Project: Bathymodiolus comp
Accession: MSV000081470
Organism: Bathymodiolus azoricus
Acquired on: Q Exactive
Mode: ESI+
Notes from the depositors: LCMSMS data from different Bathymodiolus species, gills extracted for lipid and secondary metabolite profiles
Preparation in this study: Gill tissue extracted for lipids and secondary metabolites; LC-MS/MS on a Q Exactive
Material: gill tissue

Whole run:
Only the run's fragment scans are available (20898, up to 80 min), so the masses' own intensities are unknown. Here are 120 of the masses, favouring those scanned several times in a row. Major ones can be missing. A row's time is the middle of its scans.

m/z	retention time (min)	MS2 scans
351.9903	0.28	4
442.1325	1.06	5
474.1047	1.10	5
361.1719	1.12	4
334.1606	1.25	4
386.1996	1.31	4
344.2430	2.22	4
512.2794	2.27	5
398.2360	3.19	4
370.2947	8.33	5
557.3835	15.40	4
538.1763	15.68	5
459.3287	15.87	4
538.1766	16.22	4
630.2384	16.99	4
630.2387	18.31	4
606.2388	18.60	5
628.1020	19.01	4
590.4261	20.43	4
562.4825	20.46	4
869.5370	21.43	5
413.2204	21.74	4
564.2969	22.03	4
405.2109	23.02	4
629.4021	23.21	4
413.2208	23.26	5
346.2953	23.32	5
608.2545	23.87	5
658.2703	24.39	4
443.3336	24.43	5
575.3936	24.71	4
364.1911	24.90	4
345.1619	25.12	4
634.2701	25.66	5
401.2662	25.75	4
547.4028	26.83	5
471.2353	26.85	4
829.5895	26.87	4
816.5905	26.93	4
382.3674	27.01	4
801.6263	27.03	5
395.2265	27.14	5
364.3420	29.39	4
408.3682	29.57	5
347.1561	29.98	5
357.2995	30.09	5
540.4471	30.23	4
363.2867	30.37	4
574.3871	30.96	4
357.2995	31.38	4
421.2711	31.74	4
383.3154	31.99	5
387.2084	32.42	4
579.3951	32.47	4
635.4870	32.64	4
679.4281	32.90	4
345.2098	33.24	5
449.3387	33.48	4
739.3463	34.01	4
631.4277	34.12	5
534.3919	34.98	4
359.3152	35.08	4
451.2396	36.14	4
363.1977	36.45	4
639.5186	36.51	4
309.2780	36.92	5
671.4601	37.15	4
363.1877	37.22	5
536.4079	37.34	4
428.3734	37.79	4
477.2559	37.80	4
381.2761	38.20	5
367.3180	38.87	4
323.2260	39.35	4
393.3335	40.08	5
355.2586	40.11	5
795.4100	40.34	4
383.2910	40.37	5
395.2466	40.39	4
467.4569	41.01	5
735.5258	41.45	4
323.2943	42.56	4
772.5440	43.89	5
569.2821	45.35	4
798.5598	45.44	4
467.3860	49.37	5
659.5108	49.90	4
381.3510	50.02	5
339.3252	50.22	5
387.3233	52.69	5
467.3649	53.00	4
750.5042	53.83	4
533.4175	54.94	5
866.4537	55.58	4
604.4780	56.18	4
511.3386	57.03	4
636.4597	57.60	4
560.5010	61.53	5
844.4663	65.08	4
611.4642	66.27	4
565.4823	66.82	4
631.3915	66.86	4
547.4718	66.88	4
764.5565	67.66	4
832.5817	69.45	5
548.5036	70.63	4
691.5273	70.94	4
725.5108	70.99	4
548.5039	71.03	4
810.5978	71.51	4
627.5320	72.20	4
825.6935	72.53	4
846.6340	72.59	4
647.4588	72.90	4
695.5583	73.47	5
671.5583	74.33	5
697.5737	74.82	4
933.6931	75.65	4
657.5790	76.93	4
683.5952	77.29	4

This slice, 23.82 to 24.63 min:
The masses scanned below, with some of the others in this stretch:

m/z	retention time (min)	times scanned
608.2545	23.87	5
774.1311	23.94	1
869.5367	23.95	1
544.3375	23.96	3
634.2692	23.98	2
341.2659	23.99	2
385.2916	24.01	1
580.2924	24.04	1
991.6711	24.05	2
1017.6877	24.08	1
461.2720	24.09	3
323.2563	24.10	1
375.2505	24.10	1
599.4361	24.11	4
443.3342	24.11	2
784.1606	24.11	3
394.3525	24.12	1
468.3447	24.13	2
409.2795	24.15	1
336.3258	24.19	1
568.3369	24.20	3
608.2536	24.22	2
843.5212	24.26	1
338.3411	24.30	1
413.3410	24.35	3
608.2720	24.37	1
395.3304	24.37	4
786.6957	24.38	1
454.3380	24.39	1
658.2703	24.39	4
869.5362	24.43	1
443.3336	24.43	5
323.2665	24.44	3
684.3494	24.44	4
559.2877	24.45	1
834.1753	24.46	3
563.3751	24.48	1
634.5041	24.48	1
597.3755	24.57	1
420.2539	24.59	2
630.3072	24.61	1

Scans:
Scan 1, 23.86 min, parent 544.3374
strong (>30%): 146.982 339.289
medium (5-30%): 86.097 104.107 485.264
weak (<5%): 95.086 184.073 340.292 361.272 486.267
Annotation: Likely the lipid LPC 18:1 (C26H52NO7P, [M+Na]+). Estimated probability 0.90.
Peak assignments: 485.264 = C23H43NaO7P+ loss of C3H9N; 146.982 = C2H5NaO4P+; 104.107 = C5H14NO+; 86.097 = C5H12N+

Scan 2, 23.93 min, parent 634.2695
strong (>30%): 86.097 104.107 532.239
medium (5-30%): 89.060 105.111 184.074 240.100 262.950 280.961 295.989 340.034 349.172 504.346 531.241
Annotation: Low-mass fragments fit 104.107 C5H14NO+, 89.060 C4H9O2+, 86.097 C5H12N+. Often a marker: 104.107 (choline); isomers are possible.

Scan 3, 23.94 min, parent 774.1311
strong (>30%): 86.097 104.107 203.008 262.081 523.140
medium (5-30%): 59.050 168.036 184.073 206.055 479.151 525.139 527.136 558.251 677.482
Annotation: Low-mass fragments fit 104.107 C5H14NO+, 86.097 C5H12N+, 59.050 C3H7O+. Often a marker: 104.107 (choline); isomers are possible.

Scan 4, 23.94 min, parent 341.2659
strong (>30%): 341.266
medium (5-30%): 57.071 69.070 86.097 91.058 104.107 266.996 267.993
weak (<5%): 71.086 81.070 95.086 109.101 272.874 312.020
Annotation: Low-mass fragments fit 109.101 C8H13+, 104.107 C5H14NO+, 95.086 C7H11+, 86.097 C5H12N+, 81.070 C6H9+, 71.086 C5H11+, 69.070 C5H9+, 57.071 C4H9+. Often a marker: 104.107 (choline); isomers are possible.

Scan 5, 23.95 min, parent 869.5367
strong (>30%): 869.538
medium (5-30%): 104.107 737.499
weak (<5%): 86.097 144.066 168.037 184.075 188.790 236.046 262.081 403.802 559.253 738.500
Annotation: Mass differences fit C5H8O4 to 737.499. Low-mass fragments fit 144.066 C6H10NO3+, 104.107 C5H14NO+, 86.097 C5H12N+. Often a marker: 104.107 (choline); isomers are possible.

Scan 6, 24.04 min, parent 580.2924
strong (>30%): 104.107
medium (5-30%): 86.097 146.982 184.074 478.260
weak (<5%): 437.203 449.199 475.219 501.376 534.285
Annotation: Low-mass fragments fit 104.107 C5H14NO+, 86.097 C5H12N+. Often a marker: 104.107 (choline); isomers are possible.

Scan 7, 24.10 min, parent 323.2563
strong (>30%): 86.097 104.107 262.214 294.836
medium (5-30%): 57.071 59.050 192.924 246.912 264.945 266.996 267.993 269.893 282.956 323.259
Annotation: Low-mass fragments fit 104.107 C5H14NO+, 86.097 C5H12N+, 59.050 C3H7O+, 57.071 C4H9+. Often a marker: 104.107 (choline), 86.097 (leucine or isoleucine immonium); isomers are possible.

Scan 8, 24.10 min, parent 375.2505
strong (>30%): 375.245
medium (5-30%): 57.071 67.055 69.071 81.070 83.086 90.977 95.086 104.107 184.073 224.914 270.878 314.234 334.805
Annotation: Low-mass fragments fit 104.107 C5H14NO+, 95.086 C7H11+, 83.086 C6H11+, 81.070 C6H9+, 69.071 C5H9+, 67.055 C5H7+, 57.071 C4H9+. Often a marker: 104.107 (choline); isomers are possible.

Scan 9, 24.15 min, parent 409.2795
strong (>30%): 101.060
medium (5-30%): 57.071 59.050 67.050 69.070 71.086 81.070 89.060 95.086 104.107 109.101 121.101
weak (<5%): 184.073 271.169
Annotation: C20H41O8+; most likely C20H40O8 as [M+H]+. No structure assigned. Estimated probability 0.88. Class: Carboxylic acids and derivatives. This scan alone may not settle the call.
Peak assignments: 121.101 = C9H13+; 109.101 = C8H13+; 101.060 = C5H9O2+; 95.086 = C7H11+; 89.060 = C4H9O2+; 81.070 = C6H9+; 71.086 = C5H11+; 69.070 = C5H9+; 59.050 = C3H7O+; 57.071 = C4H9+

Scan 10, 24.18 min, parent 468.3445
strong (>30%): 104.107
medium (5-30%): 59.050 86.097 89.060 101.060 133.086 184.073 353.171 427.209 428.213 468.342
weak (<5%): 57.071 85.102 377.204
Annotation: Likely the lipid LPC O-15:0 (C23H50NO6P, [M+H]+). Estimated probability 0.84.
Peak assignments: 468.342 = C23H51NO6P+ (precursor); 184.073 = C5H15NO4P+; 104.107 = C5H14NO+; 101.060 = C5H9O2+; 86.097 = C5H12N+; 59.050 = C3H7O+; 57.071 = C4H9+

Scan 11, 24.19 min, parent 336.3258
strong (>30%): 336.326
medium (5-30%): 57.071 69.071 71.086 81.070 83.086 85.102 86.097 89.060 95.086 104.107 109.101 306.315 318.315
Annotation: A weak lead: SPB 22:2;O2, C22H43NO2, [M+H-H2O]+. Estimated probability 0.55.
Peak assignments: 336.326 = C22H42NO+ (precursor); 109.101 = C8H13+; 104.107 = C5H14NO+; 95.086 = C7H11+; 86.097 = C5H12N+; 85.102 = C6H13+; 83.086 = C6H11+; 81.070 = C6H9+; 71.086 = C5H11+; 69.071 = C5H9+; 57.071 = C4H9+

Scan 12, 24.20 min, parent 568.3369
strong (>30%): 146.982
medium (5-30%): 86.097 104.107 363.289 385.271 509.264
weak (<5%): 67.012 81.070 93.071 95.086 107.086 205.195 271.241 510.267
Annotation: Lipid LPC 20:3 (C28H52NO7P, [M+Na]+); chains and positions are not fixed. Estimated probability 0.92.
Peak assignments: 509.264 = C25H43NaO7P+ loss of C3H9N; 385.271 = C23H38NaO3+; 146.982 = C2H5NaO4P+; 104.107 = C5H14NO+; 86.097 = C5H12N+

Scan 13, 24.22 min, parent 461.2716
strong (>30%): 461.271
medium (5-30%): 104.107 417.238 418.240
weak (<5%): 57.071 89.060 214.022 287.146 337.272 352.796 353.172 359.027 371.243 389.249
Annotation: Low-mass fragments fit 104.107 C5H14NO+, 89.060 C4H9O2+, 57.071 C4H9+. Often a marker: 104.107 (choline); isomers are possible.

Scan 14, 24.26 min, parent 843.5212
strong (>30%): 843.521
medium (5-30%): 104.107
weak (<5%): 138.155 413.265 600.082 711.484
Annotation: Mass differences fit C5H8O4 to 711.484. Low-mass fragments fit 104.107 C5H14NO+. Often a marker: 104.107 (choline); isomers are possible.

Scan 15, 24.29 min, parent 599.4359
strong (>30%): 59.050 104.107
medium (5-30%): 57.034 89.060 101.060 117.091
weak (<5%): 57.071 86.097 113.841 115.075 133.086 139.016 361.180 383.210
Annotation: [M+H]+ of C30H62O11; a weak lead is CC(O)COC(C)COC(C)COC(C)COC(C)COCC(C)OCC(C)OCC(C)OCC(C)OCC(C)O or something close to it. Estimated probability 0.51. Class: Organooxygen compounds.
Peak assignments: 133.086 = C6H13O3+; 117.091 = C6H13O2+; 101.060 = C5H9O2+; 89.060 = C4H9O2+; 59.050 = C3H7O+; 57.034 = C3H5O+

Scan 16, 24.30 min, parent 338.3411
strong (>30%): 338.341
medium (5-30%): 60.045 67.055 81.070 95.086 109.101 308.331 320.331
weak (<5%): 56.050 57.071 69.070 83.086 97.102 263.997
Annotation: The ion is C22H44NO+. Estimated probability 1.00.
Peak assignments: 338.341 = C22H44NO+ (precursor); 320.331 = C22H42N+ loss of H2O; 308.331 = C21H42N+ loss of CH2O; 109.101 = C8H13+; 97.102 = C7H13+; 95.086 = C7H11+; 83.086 = C6H11+; 81.070 = C6H9+; 69.070 = C5H9+; 67.055 = C5H7+; 60.045 = C2H6NO+; 57.071 = C4H9+; 56.050 = C3H6N+

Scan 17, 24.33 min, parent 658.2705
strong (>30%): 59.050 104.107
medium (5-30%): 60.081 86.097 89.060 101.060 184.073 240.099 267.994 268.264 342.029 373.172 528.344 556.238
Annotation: Low-mass fragments fit 104.107 C5H14NO+, 101.060 C5H9O2+, 89.060 C4H9O2+, 86.097 C5H12N+, 60.081 C3H10N+, 59.050 C3H7O+. Often a marker: 104.107 (choline); isomers are possible.

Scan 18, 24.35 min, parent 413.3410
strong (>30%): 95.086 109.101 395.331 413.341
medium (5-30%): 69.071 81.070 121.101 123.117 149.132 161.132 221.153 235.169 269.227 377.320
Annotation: The ion is C28H45O2+. Estimated probability 1.00.
Structure candidates for C28H44O2 [M+H]+, most likely first: 1alpha-hydroxyvitamin D2, C=C1C(=CC=C2CCCC3(C)C2CCC3C(C)C=CC(C)C(C)C)CC(O)CC1O, p=0.06; 25-hydroxyvitamin D2, C=C1CCC(O)CC1=CC=C1CCCC2(C)C1CCC2C(C)C=CC(C)C(C)(C)O, p=0.06; zymosterol intermediate 1b, CC(C)=CCCC(C)C1CCC2C3=C(CCC21C)C1(C)CCC(O)C(C=O)C1CC3, p=0.05; C=C1CC(=C)C(O)CC1=CC=C1CCCC2(C)C1CCC2C(C)CCCC(C)(C)O, p=0.03; other, p=0.80
Peak assignments: 413.341 = C28H45O2+ (precursor); 395.331 = C28H43O+ loss of H2O; 269.227 = C20H29+; 235.169 = C15H23O2+; 221.153 = C14H21O2+; 161.132 = C12H17+; 149.132 = C11H17+; 123.117 = C9H15+; 121.101 = C9H13+; 109.101 = C8H13+; 95.086 = C7H11+; 81.070 = C6H9+; 69.071 = C5H9+

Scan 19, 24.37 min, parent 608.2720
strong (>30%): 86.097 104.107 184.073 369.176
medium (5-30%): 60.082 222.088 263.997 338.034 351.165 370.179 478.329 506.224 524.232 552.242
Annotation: Low-mass fragments fit 104.107 C5H14NO+, 86.097 C5H12N+, 60.082 C3H10N+. Often a marker: 104.107 (choline); isomers are possible.

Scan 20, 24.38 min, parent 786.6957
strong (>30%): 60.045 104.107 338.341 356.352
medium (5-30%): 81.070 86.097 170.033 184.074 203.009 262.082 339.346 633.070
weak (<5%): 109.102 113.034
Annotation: Low-mass fragments fit 104.107 C5H14NO+, 86.097 C5H12N+, 81.070 C6H9+, 60.045 C2H6NO+. Often a marker: 104.107 (choline); isomers are possible.

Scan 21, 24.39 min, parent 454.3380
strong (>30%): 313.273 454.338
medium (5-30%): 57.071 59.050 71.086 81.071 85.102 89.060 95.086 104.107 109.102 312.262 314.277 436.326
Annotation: Candidate ion formulas, none certain: C22H48NO8+, score 0.69. Under C22H48NO8+: peaks explained: 436.326 C22H46NO7+, 313.273 C19H37O3+, 109.102 C8H13+, 104.107 C5H14NO+, 95.086 C7H11+, 89.060 C4H9O2+, 85.102 C6H13+, 81.071 C6H9+, 71.086 C5H11+, 59.050 C3H7O+, 57.071 C4H9+.

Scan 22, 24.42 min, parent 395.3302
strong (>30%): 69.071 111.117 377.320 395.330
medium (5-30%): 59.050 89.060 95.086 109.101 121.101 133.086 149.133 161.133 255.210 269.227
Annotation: Tentative composition C28H43O+. Estimated probability 0.90.
Peak assignments: 395.330 = C28H43O+ (precursor); 377.320 = C28H41+ loss of H2O; 269.227 = C20H29+; 255.210 = C19H27+; 161.133 = C12H17+; 149.133 = C11H17+; 121.101 = C9H13+; 111.117 = C8H15+; 109.101 = C8H13+; 95.086 = C7H11+; 69.071 = C5H9+; 59.050 = C3H7O+

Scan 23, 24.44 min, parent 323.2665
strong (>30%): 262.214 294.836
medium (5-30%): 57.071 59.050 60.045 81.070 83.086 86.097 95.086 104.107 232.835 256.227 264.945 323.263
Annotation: Low-mass fragments fit 104.107 C5H14NO+, 95.086 C7H11+, 86.097 C5H12N+, 83.086 C6H11+, 81.070 C6H9+, 60.045 C2H6NO+, 59.050 C3H7O+. Often a marker: 104.107 (choline), 86.097 (leucine or isoleucine immonium); isomers are possible.

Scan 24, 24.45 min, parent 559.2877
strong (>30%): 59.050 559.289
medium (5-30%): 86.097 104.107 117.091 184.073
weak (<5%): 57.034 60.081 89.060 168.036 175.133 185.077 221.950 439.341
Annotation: Low-mass fragments fit 117.091 C6H13O2+, 104.107 C5H14NO+, 86.097 C5H12N+, 60.081 C3H10N+, 59.050 C3H7O+. Often a marker: 104.107 (choline); isomers are possible.

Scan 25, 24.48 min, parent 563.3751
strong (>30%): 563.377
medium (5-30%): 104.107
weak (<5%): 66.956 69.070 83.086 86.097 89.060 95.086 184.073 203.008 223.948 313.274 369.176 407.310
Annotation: Low-mass fragments fit 104.107 C5H14NO+, 89.060 C4H9O2+, 86.097 C5H12N+, 83.086 C6H11+, 69.070 C5H9+. Often a marker: 104.107 (choline); isomers are possible.

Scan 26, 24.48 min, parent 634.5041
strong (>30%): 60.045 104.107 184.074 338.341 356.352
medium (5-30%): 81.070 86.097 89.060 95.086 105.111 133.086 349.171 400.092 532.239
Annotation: Low-mass fragments fit 133.086 C6H13O3+, 104.107 C5H14NO+, 95.086 C7H11+, 89.060 C4H9O2+, 86.097 C5H12N+, 81.070 C6H9+, 60.045 C2H6NO+. Often a marker: 104.107 (choline); isomers are possible.

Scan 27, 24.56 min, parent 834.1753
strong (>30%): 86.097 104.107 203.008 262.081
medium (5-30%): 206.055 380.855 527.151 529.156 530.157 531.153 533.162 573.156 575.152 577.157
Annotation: Low-mass fragments fit 104.107 C5H14NO+, 86.097 C5H12N+. Often a marker: 104.107 (choline); isomers are possible.

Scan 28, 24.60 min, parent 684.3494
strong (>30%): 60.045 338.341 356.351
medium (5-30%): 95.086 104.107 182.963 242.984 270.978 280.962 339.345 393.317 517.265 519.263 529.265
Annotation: Low-mass fragments fit 104.107 C5H14NO+, 95.086 C7H11+, 60.045 C2H6NO+. Often a marker: 104.107 (choline); isomers are possible.

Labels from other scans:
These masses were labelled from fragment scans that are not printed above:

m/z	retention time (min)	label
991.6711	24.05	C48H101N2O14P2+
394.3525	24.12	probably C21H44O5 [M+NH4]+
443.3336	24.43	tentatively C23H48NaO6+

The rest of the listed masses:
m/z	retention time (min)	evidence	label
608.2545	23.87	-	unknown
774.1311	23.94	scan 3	unknown
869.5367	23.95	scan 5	unknown
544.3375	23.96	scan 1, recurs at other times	likely LPC 18:1, C26H52NO7P [M+Na]+ (perhaps background, or a peak's tail)
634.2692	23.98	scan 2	unknown
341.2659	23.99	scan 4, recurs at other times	unknown (perhaps background, or a peak's tail)
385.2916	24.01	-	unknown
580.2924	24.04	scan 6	unknown
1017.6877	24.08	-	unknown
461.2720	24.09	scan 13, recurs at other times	unknown (perhaps background, or a peak's tail)
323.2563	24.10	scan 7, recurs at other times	unknown (perhaps background, or a peak's tail)
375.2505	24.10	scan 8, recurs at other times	unknown (perhaps background, or a peak's tail)
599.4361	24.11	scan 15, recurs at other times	tentatively CC(O)COC(C)COC(C)COC(C)COC(C)COCC(C)OCC(C)OCC(C)OCC(C)OCC(C)O or an isomer, C30H62O11 [M+H]+, usually a lab contaminant (perhaps background, or a peak's tail)
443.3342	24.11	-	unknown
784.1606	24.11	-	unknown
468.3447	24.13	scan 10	likely LPC O-15:0, C23H50NO6P [M+H]+
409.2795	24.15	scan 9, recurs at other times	probably C20H40O8 [M+H]+ (perhaps background, or a peak's tail)
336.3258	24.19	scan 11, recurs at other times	tentatively SPB 22:2;O2, C22H43NO2 [M+H-H2O]+ (perhaps background, or a peak's tail)
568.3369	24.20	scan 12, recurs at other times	LPC 20:3, C28H52NO7P [M+Na]+ (perhaps background, or a peak's tail)
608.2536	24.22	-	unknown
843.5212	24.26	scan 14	unknown
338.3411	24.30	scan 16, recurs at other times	C22H44NO+ (perhaps background, or a peak's tail)
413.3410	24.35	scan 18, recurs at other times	C28H45O2+ (perhaps background, or a peak's tail)
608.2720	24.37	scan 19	unknown
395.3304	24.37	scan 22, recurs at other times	tentatively C28H43O+ (perhaps background, or a peak's tail)
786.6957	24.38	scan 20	unknown
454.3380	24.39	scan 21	unknown
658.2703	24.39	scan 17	unknown
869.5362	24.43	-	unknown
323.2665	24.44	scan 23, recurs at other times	unknown (perhaps background, or a peak's tail)
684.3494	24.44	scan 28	unknown
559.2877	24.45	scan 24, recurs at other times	unknown (perhaps background, or a peak's tail)
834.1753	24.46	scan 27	unknown
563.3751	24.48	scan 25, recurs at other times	unknown (perhaps background, or a peak's tail)
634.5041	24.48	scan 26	unknown
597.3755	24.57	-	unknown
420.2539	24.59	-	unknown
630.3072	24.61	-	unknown